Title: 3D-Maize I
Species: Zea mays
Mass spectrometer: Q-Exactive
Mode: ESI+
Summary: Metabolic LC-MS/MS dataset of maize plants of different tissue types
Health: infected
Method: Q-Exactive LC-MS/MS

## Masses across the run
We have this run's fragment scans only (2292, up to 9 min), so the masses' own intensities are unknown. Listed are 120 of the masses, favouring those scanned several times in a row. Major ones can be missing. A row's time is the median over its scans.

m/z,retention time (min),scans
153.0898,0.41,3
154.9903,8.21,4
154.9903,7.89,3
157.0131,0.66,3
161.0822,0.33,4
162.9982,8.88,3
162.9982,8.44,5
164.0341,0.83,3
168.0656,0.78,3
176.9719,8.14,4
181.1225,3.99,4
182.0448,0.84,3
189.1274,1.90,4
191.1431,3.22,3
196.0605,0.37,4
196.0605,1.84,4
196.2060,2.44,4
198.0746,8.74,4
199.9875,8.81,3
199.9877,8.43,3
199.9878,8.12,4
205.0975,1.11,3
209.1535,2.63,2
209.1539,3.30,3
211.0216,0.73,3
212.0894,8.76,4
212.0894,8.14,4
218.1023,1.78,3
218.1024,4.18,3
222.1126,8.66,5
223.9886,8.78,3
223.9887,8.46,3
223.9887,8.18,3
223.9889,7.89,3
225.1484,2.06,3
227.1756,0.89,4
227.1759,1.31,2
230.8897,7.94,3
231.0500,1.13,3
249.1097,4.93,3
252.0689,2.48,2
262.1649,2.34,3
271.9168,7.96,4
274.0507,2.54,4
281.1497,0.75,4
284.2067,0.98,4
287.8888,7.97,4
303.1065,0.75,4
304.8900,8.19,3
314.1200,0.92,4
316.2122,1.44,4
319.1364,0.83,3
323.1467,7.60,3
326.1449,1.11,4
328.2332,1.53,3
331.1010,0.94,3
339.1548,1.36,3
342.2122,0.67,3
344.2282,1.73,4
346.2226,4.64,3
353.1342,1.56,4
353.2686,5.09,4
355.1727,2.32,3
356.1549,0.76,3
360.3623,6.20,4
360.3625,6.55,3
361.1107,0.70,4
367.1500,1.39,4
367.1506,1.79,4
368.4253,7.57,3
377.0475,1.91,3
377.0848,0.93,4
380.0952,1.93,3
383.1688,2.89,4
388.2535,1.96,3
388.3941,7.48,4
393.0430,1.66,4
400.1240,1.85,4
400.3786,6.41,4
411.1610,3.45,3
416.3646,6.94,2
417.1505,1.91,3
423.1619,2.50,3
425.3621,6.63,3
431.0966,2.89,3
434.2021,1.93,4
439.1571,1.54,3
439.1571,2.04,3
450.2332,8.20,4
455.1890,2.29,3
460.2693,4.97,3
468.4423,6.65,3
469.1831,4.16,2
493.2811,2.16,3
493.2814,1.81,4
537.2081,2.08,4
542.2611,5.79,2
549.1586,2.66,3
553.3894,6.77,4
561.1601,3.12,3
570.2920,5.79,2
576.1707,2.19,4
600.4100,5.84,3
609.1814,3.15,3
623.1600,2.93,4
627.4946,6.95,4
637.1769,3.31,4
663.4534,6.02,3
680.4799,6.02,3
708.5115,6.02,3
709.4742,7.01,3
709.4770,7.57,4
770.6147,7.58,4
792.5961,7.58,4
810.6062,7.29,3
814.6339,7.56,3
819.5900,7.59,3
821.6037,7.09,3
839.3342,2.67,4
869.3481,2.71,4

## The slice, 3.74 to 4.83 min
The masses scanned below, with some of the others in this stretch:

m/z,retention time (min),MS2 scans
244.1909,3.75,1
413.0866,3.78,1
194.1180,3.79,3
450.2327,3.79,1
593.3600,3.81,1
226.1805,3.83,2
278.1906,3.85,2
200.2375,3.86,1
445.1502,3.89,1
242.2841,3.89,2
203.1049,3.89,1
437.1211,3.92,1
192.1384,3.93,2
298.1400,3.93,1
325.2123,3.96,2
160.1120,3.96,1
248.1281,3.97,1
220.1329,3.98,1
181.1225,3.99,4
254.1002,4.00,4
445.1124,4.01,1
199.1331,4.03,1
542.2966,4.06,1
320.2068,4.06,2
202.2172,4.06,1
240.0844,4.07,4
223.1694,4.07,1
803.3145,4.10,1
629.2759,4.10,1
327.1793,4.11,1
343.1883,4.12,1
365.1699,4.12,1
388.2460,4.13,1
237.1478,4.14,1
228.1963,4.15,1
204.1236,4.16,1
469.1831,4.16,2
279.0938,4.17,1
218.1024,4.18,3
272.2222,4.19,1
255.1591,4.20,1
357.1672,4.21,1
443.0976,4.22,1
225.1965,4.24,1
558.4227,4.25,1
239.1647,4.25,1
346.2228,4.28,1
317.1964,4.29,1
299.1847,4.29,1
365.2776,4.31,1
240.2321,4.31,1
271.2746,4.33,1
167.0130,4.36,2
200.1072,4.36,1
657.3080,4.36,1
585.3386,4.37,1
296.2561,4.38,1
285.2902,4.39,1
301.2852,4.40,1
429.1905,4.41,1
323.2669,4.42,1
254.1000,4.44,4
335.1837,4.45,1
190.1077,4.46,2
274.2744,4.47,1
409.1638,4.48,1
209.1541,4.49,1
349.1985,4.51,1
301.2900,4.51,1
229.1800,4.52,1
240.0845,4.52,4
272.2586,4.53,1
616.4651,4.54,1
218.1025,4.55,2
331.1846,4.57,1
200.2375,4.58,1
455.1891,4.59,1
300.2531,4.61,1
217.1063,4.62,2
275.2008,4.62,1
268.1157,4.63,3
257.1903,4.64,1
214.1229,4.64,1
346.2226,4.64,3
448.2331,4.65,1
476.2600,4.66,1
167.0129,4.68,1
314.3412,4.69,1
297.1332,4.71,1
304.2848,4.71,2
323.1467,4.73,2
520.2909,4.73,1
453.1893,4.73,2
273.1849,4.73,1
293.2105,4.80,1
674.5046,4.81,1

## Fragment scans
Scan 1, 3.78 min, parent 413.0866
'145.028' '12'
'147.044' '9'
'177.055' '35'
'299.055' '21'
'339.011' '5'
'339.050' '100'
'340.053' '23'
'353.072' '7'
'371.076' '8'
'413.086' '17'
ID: Composition C21H17O9+; not identified further. Estimated probability 0.97.

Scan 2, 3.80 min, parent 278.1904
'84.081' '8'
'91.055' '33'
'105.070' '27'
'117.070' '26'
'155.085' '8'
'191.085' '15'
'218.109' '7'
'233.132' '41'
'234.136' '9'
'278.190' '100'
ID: Peaks explained: 233.132 C18H17+, 191.085 C15H11+, 155.085 C12H11+, 117.070 C9H9+, 105.070 C8H9+, 91.055 C7H7+. Composition C20H24N+; not identified further. Estimated probability 1.00. Class: Dibenzocycloheptenes.

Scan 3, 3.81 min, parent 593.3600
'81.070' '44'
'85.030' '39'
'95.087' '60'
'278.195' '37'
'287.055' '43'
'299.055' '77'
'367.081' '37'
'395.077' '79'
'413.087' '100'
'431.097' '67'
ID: Low-mass fragments fit 81.070 C6H9+.

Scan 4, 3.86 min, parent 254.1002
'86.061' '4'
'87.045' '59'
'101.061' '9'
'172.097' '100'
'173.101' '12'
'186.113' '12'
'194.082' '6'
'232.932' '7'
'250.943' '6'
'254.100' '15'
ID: Likely formula C10H17NO5 ([M+Na]+, ion C10H17NNaO5+). Estimated probability 0.91. Class: Carboxylic acids and derivatives. Another ion of the same compound would help confirm this.

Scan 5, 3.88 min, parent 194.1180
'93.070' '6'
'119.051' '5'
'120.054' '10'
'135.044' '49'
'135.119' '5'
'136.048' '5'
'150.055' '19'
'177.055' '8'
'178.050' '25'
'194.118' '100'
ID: Composition C11H16NO2+; not identified further. Estimated probability 0.98.

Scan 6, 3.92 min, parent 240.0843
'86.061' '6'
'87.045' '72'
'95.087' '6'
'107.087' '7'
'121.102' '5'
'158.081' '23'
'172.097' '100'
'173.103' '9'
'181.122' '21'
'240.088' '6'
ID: Likely formula C9H15NO5 ([M+Na]+, ion C9H15NNaO5+). Estimated probability 0.92. Class: Carboxylic acids and derivatives. Another ion of the same compound would help confirm this.

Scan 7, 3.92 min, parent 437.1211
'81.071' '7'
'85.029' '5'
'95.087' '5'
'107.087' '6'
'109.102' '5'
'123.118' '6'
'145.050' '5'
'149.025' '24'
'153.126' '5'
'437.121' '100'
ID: Ion formula probably C22H22NaO8+. A better scan would help confirm this.

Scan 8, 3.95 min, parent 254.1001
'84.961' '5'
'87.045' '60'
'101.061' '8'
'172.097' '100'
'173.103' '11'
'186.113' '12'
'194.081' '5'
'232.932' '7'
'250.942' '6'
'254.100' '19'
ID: Likely formula C10H17NO5 ([M+Na]+, ion C10H17NNaO5+). Estimated probability 0.91. Class: Carboxylic acids and derivatives. Another ion of the same compound would help confirm this.

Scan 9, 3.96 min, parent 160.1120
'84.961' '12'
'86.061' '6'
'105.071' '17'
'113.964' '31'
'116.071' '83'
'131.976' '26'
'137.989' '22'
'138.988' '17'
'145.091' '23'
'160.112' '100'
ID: Ion formula probably C11H14N+. Possibly formed in the source. Some main peaks are unassigned, so the spectrum may be mixed.

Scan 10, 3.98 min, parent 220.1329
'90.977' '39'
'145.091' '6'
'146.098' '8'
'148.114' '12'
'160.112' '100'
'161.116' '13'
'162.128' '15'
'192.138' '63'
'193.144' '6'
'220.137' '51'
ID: Losses from the precursor: CO to 192.138, C2H4O2 to 160.112. Low-mass fragments fit 162.128 C11H16N+, 160.112 C11H14N+.

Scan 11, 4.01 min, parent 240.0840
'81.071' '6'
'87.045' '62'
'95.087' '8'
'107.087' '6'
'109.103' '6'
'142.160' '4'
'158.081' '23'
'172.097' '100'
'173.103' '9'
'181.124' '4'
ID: Likely formula C9H15NO5 ([M+Na]+, ion C9H15NNaO5+). Estimated probability 0.92. Class: Carboxylic acids and derivatives. Another ion of the same compound would help confirm this.

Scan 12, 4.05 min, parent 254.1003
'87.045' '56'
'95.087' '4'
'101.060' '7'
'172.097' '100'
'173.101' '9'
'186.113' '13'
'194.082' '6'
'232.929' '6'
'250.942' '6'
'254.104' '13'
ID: Likely formula C10H17NO5 ([M+Na]+, ion C10H17NNaO5+). Estimated probability 0.91. Class: Carboxylic acids and derivatives. Another ion of the same compound would help confirm this.

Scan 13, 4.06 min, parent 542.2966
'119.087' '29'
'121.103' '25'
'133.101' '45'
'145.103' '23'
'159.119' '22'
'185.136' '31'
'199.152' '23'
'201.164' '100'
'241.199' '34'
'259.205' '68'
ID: Low-mass fragments fit 133.101 C10H13+.

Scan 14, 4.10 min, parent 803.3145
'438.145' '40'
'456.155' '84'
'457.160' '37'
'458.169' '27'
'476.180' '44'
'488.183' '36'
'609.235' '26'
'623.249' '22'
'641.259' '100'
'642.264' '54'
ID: Fragment formulas: 456.155 C26H22N3O5+, 438.145 C26H20N3O4+. Likely formula C41H46N4O13 ([M+H]+, ion C41H47N4O13+). Estimated probability 0.96. Class: Tetrapyrroles and derivatives.

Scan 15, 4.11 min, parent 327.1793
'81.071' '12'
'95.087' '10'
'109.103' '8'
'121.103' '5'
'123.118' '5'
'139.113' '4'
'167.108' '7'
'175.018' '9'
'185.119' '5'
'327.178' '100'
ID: Unknown.

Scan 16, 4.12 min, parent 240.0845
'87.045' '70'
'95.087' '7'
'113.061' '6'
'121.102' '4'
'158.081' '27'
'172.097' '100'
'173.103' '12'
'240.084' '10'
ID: Likely formula C9H15NO5 ([M+Na]+, ion C9H15NNaO5+). Estimated probability 0.92. Class: Carboxylic acids and derivatives. Another ion of the same compound would help confirm this.

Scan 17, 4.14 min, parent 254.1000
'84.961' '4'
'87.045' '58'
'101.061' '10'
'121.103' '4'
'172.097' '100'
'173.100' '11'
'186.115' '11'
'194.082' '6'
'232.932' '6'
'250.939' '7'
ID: Likely formula C10H17NO5 ([M+Na]+, ion C10H17NNaO5+). Estimated probability 0.91. Class: Carboxylic acids and derivatives. Another ion of the same compound would help confirm this.

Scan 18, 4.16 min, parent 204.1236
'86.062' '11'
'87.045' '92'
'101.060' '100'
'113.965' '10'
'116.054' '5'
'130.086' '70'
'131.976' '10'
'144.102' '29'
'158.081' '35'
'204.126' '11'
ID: Composition C9H18NO4+; not identified further. Estimated probability 0.99. Class: Carboxylic acids and derivatives.

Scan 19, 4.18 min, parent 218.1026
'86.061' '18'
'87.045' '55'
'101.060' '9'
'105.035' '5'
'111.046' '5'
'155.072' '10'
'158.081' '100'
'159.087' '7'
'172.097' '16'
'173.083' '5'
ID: Likely formula C9H15NO5 ([M+H]+, ion C9H16NO5+). Estimated probability 0.98. Class: Carboxylic acids and derivatives.
Ranked candidates for C9H15NO5 [M+H]+:
- 2-[2-acetyloxyethyl(formyl)amino]ethyl acetate, CC(=O)OCCN(C=O)CCOC(C)=O (0.11)
- something else (0.89)

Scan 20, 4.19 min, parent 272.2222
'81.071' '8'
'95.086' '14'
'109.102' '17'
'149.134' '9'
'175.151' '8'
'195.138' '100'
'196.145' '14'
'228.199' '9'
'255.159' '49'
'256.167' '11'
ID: Assigned product ions: 195.138 C12H19O2+, 109.102 C8H13+, 95.086 C7H11+. Composition C15H30NO3+; not identified further. Estimated probability 0.98.

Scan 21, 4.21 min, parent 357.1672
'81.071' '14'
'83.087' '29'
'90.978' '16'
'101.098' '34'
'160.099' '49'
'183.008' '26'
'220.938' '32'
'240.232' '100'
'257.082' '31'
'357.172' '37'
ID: No annotation.

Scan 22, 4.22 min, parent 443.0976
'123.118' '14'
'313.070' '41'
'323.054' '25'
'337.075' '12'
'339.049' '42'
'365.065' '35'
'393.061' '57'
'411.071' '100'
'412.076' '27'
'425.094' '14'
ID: Likely formula C22H18O10 ([M+H]+, ion C22H19O10+). Estimated probability 0.92.

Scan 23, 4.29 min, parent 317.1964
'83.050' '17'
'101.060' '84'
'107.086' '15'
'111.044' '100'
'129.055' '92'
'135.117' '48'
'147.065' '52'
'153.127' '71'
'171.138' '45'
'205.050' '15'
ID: Likely formula C16H28O6 ([M+H]+, ion C16H29O6+). Estimated probability 0.96.

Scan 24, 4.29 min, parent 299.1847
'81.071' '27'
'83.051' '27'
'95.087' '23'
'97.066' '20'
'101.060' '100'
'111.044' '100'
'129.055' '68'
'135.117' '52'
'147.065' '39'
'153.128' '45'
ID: Peaks explained: 129.055 C6H9O3+, 111.044 C6H7O2+, 101.060 C5H9O2+. Composition C16H27O5+; not identified further. Estimated probability 1.00.

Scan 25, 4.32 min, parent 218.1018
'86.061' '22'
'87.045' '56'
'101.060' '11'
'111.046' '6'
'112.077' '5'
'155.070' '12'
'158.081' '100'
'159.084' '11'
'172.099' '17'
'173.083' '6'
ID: Likely formula C9H15NO5 ([M+H]+, ion C9H16NO5+). Estimated probability 0.98. Class: Carboxylic acids and derivatives.
Ranked candidates for C9H15NO5 [M+H]+:
- 2-[2-acetyloxyethyl(formyl)amino]ethyl acetate, CC(=O)OCCN(C=O)CCOC(C)=O (0.11)
- something else (0.89)

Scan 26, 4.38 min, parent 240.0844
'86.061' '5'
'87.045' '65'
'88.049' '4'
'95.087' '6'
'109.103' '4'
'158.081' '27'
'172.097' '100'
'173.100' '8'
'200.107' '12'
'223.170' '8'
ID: Likely formula C9H15NO5 ([M+Na]+, ion C9H15NNaO5+). Estimated probability 0.92. Class: Carboxylic acids and derivatives. Another ion of the same compound would help confirm this.

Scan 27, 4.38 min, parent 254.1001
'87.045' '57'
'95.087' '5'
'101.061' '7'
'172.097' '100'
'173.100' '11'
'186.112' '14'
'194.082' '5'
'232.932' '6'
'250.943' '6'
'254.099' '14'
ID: Likely formula C10H17NO5 ([M+Na]+, ion C10H17NNaO5+). Estimated probability 0.91. Class: Carboxylic acids and derivatives. Another ion of the same compound would help confirm this.

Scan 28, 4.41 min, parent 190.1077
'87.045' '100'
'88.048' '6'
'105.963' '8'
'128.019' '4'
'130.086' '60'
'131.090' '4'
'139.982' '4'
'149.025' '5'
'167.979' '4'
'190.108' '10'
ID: Composition C8H16NO4+; not identified further. Estimated probability 1.00. Class: Carboxylic acids and derivatives.

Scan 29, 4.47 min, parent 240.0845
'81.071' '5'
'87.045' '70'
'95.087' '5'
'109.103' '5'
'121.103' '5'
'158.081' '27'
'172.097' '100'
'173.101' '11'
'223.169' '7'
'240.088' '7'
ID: Likely formula C9H15NO5 ([M+Na]+, ion C9H15NNaO5+). Estimated probability 0.92. Class: Carboxylic acids and derivatives. Another ion of the same compound would help confirm this.

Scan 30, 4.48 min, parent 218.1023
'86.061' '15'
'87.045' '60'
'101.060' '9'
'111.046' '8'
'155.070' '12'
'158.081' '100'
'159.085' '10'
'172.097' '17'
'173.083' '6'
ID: Fragments: 172.097 C8H14NO3+, 158.081 C7H12NO3+, 87.045 C4H7O2+. Likely formula C9H15NO5 ([M+H]+, ion C9H16NO5+). Estimated probability 0.98. Class: Carboxylic acids and derivatives.
Ranked candidates for C9H15NO5 [M+H]+:
- 2-[2-acetyloxyethyl(formyl)amino]ethyl acetate, CC(=O)OCCN(C=O)CCOC(C)=O (0.11)
- something else (0.89)

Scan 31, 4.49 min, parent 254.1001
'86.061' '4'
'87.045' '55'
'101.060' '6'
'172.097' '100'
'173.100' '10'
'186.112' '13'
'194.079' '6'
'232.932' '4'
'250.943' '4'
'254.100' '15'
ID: Likely formula C10H17NO5 ([M+Na]+, ion C10H17NNaO5+). Estimated probability 0.91. Class: Carboxylic acids and derivatives. Another ion of the same compound would help confirm this.

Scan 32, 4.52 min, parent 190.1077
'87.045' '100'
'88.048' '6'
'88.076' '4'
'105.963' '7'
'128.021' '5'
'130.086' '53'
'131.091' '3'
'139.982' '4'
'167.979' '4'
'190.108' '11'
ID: Composition C8H16NO4+; not identified further. Estimated probability 1.00. Class: Carboxylic acids and derivatives.

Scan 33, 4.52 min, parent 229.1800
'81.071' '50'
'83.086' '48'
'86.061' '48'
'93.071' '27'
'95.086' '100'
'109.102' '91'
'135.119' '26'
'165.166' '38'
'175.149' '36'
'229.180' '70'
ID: Assigned product ions: 109.102 C8H13+, 95.086 C7H11+, 83.086 C6H11+. Likely formula C13H24O3 ([M+H]+, ion C13H25O3+). Estimated probability 0.96.
Ranked candidates for C13H24O3 [M+H]+:
- 12-keto tridecanoic acid, CC(=O)CCCCCCCCCCC(=O)O (0.19)
- something else (0.81)

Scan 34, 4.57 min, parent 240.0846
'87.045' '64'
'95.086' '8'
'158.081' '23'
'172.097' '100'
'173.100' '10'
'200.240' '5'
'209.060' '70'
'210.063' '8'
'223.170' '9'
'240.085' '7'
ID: Likely formula C9H15NO5 ([M+Na]+, ion C9H15NNaO5+). Estimated probability 0.92. Class: Carboxylic acids and derivatives. Another ion of the same compound would help confirm this.

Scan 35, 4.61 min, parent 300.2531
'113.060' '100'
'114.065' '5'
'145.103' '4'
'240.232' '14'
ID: Fragments: 240.232 C15H30NO+, 113.060 C6H9O2+. Composition C17H34NO3+; not identified further. Estimated probability 0.99.

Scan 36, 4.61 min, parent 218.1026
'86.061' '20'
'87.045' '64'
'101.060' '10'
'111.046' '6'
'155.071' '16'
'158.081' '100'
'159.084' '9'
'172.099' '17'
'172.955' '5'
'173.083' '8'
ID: Likely formula C9H15NO5 ([M+H]+, ion C9H16NO5+). Estimated probability 0.98. Class: Carboxylic acids and derivatives.
Ranked candidates for C9H15NO5 [M+H]+:
- 2-[2-acetyloxyethyl(formyl)amino]ethyl acetate, CC(=O)OCCN(C=O)CCOC(C)=O (0.11)
- something else (0.89)

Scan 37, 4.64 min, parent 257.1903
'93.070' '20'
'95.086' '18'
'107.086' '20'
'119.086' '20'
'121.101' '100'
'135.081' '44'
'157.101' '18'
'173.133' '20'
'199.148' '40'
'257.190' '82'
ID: Composition C18H25O+; not identified further. Estimated probability 1.00. Class: Prenol lipids.

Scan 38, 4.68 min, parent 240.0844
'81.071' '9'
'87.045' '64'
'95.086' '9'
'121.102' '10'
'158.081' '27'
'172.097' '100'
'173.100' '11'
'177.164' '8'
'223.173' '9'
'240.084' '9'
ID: Likely formula C9H15NO5 ([M+Na]+, ion C9H15NNaO5+). Estimated probability 0.92. Class: Carboxylic acids and derivatives. Another ion of the same compound would help confirm this.

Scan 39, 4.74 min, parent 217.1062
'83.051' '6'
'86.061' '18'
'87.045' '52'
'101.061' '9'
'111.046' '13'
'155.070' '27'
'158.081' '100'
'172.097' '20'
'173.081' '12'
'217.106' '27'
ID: Ion formula probably C10H17O5+. Possibly formed in the source. Some main peaks are unassigned, so the spectrum may be mixed.

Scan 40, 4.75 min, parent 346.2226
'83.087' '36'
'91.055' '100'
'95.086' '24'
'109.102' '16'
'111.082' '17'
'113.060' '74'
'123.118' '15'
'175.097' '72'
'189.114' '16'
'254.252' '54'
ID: Assigned product ions: 113.060 C6H9O2+, 91.055 C7H7+. Ion formula probably C17H32NO6+. Estimated probability 0.51.
Ranked candidates for C17H28O6 [M+NH4]+:
- C=C(C)C(=O)OCCOC(=O)CCCCCCCCCC(=O)O (0.07)
- OCCOCCOCCOCCOCCOCc1ccccc1 (0.04)
- something else (0.89)

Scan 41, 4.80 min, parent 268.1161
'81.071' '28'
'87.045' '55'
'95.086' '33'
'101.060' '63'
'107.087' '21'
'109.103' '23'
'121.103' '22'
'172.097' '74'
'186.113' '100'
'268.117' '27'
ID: Ion formula probably C11H19NNaO5+. Another ion of the same compound would help confirm this. Estimated probability 0.66.

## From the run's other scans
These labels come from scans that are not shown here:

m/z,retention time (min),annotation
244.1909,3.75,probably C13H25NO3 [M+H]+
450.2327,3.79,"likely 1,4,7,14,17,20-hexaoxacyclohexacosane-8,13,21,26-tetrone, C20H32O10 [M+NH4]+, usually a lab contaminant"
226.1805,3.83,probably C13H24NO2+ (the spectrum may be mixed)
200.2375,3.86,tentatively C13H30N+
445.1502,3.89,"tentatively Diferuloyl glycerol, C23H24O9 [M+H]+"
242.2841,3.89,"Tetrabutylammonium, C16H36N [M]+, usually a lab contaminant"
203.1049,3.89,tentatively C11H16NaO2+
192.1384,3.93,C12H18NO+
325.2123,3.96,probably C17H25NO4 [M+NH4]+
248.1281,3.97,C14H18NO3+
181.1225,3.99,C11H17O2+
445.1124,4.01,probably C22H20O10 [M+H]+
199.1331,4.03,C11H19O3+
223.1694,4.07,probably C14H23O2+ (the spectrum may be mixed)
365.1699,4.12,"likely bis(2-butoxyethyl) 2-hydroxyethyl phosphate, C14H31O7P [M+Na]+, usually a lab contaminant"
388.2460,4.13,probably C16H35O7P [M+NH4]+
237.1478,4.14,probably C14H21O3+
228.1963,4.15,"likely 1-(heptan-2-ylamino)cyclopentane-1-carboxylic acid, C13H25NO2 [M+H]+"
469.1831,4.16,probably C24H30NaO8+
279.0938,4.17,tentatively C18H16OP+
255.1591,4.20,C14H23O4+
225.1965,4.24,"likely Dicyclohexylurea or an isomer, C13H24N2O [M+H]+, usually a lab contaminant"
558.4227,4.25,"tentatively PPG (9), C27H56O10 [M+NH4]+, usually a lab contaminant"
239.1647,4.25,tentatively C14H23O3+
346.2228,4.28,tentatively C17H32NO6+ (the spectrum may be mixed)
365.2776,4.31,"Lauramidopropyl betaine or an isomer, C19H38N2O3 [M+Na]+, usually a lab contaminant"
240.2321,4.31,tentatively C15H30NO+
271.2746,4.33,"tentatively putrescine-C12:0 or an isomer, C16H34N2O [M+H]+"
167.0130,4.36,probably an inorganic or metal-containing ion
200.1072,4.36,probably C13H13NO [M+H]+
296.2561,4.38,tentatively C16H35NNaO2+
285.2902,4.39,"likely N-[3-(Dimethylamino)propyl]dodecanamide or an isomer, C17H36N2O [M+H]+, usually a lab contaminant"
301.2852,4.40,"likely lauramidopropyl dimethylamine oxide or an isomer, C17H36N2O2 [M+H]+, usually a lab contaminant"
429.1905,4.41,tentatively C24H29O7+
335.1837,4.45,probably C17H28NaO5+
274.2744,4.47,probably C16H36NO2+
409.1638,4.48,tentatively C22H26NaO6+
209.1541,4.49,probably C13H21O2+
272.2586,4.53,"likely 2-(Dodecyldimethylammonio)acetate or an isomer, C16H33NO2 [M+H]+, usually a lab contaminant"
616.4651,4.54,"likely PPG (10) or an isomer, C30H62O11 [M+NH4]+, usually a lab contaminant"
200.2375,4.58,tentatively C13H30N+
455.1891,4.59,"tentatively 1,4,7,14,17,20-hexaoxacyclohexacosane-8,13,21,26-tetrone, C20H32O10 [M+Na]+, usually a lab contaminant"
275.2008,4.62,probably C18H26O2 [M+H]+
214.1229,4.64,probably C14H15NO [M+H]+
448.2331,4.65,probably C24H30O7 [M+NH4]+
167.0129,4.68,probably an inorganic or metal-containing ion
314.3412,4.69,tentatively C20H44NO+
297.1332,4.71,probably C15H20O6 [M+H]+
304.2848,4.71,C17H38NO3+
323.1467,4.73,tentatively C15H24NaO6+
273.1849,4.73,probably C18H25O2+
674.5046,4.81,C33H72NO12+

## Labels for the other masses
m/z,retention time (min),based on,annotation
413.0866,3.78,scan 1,C21H17O9+
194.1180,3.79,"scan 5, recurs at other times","C11H16NO2+ (perhaps background, or a peak's tail)"
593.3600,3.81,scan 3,unknown
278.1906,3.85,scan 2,C20H24N+
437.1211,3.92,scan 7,tentatively C22H22NaO8+
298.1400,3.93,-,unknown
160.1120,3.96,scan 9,tentatively C11H14N+ (the spectrum may be mixed)
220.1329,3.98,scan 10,unknown
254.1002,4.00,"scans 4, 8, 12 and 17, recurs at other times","probably C10H17NO5 [M+Na]+ (perhaps background, or a peak's tail)"
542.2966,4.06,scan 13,unknown
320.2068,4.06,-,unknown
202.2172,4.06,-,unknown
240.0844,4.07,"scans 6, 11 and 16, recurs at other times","probably C9H15NO5 [M+Na]+ (perhaps background, or a peak's tail)"
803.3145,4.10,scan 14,probably C41H46N4O13 [M+H]+
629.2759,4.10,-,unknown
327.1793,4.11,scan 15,unknown
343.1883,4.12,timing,"probably [M+H]+ of the molecule that gives 365.1699 (likely bis(2-butoxyethyl) 2-hydroxyethyl phosphate), usually a lab contaminant"
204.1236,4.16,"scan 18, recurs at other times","C9H18NO4+ (perhaps background, or a peak's tail)"
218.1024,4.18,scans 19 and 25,probably C9H15NO5 [M+H]+
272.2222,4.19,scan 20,C15H30NO3+
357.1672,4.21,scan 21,unknown
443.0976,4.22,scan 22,probably C22H18O10 [M+H]+
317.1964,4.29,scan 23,probably C16H28O6 [M+H]+
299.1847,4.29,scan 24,C16H27O5+
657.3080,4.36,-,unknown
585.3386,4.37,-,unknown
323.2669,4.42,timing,"probably [M+Na]+ of the molecule that gives 301.2852 (likely lauramidopropyl dimethylamine oxide or an isomer), usually a lab contaminant"
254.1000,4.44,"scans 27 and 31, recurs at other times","probably C10H17NO5 [M+Na]+ (perhaps background, or a peak's tail)"
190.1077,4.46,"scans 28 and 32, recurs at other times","C8H16NO4+ (perhaps background, or a peak's tail)"
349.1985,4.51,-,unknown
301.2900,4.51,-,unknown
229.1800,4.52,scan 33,probably C13H24O3 [M+H]+
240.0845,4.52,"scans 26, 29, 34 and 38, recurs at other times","probably C9H15NO5 [M+Na]+ (perhaps background, or a peak's tail)"
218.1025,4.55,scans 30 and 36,probably C9H15NO5 [M+H]+
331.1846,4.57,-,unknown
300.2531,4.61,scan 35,C17H34NO3+
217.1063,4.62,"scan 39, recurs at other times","tentatively C10H17O5+ (the spectrum may be mixed) (perhaps background, or a peak's tail)"
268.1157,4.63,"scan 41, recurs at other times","tentatively C11H19NNaO5+ (perhaps background, or a peak's tail)"
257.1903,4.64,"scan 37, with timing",probably [M+H-H2O]+ of the molecule that gives 275.2008 (C18H26O2)
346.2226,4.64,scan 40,tentatively C17H32NO6+
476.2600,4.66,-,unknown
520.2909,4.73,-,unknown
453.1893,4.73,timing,probably [M+Na]+ of the molecule that gives 448.2331 (C24H30O7)
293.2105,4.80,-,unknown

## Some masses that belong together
- At 4.12 min, 2 masses probably come from one molecule, likely bis(2-butoxyethyl) 2-hydroxyethyl phosphate (C14H31O7P), usually a lab contaminant: 365.1699 [M+Na]+ and 343.1883 [M+H]+.
- At 4.40 min, 2 masses probably come from one molecule, likely lauramidopropyl dimethylamine oxide or an isomer (C17H36N2O2), usually a lab contaminant: 301.2852 [M+H]+ and 323.2669 [M+Na]+.
- At 4.62 min, 2 masses probably come from one molecule, C18H26O2: 275.2008 [M+H]+ and 257.1903 [M+H-H2O]+.
- At 4.65 min, 2 masses probably come from one molecule, C24H30O7: 448.2331 [M+NH4]+ and 453.1893 [M+Na]+.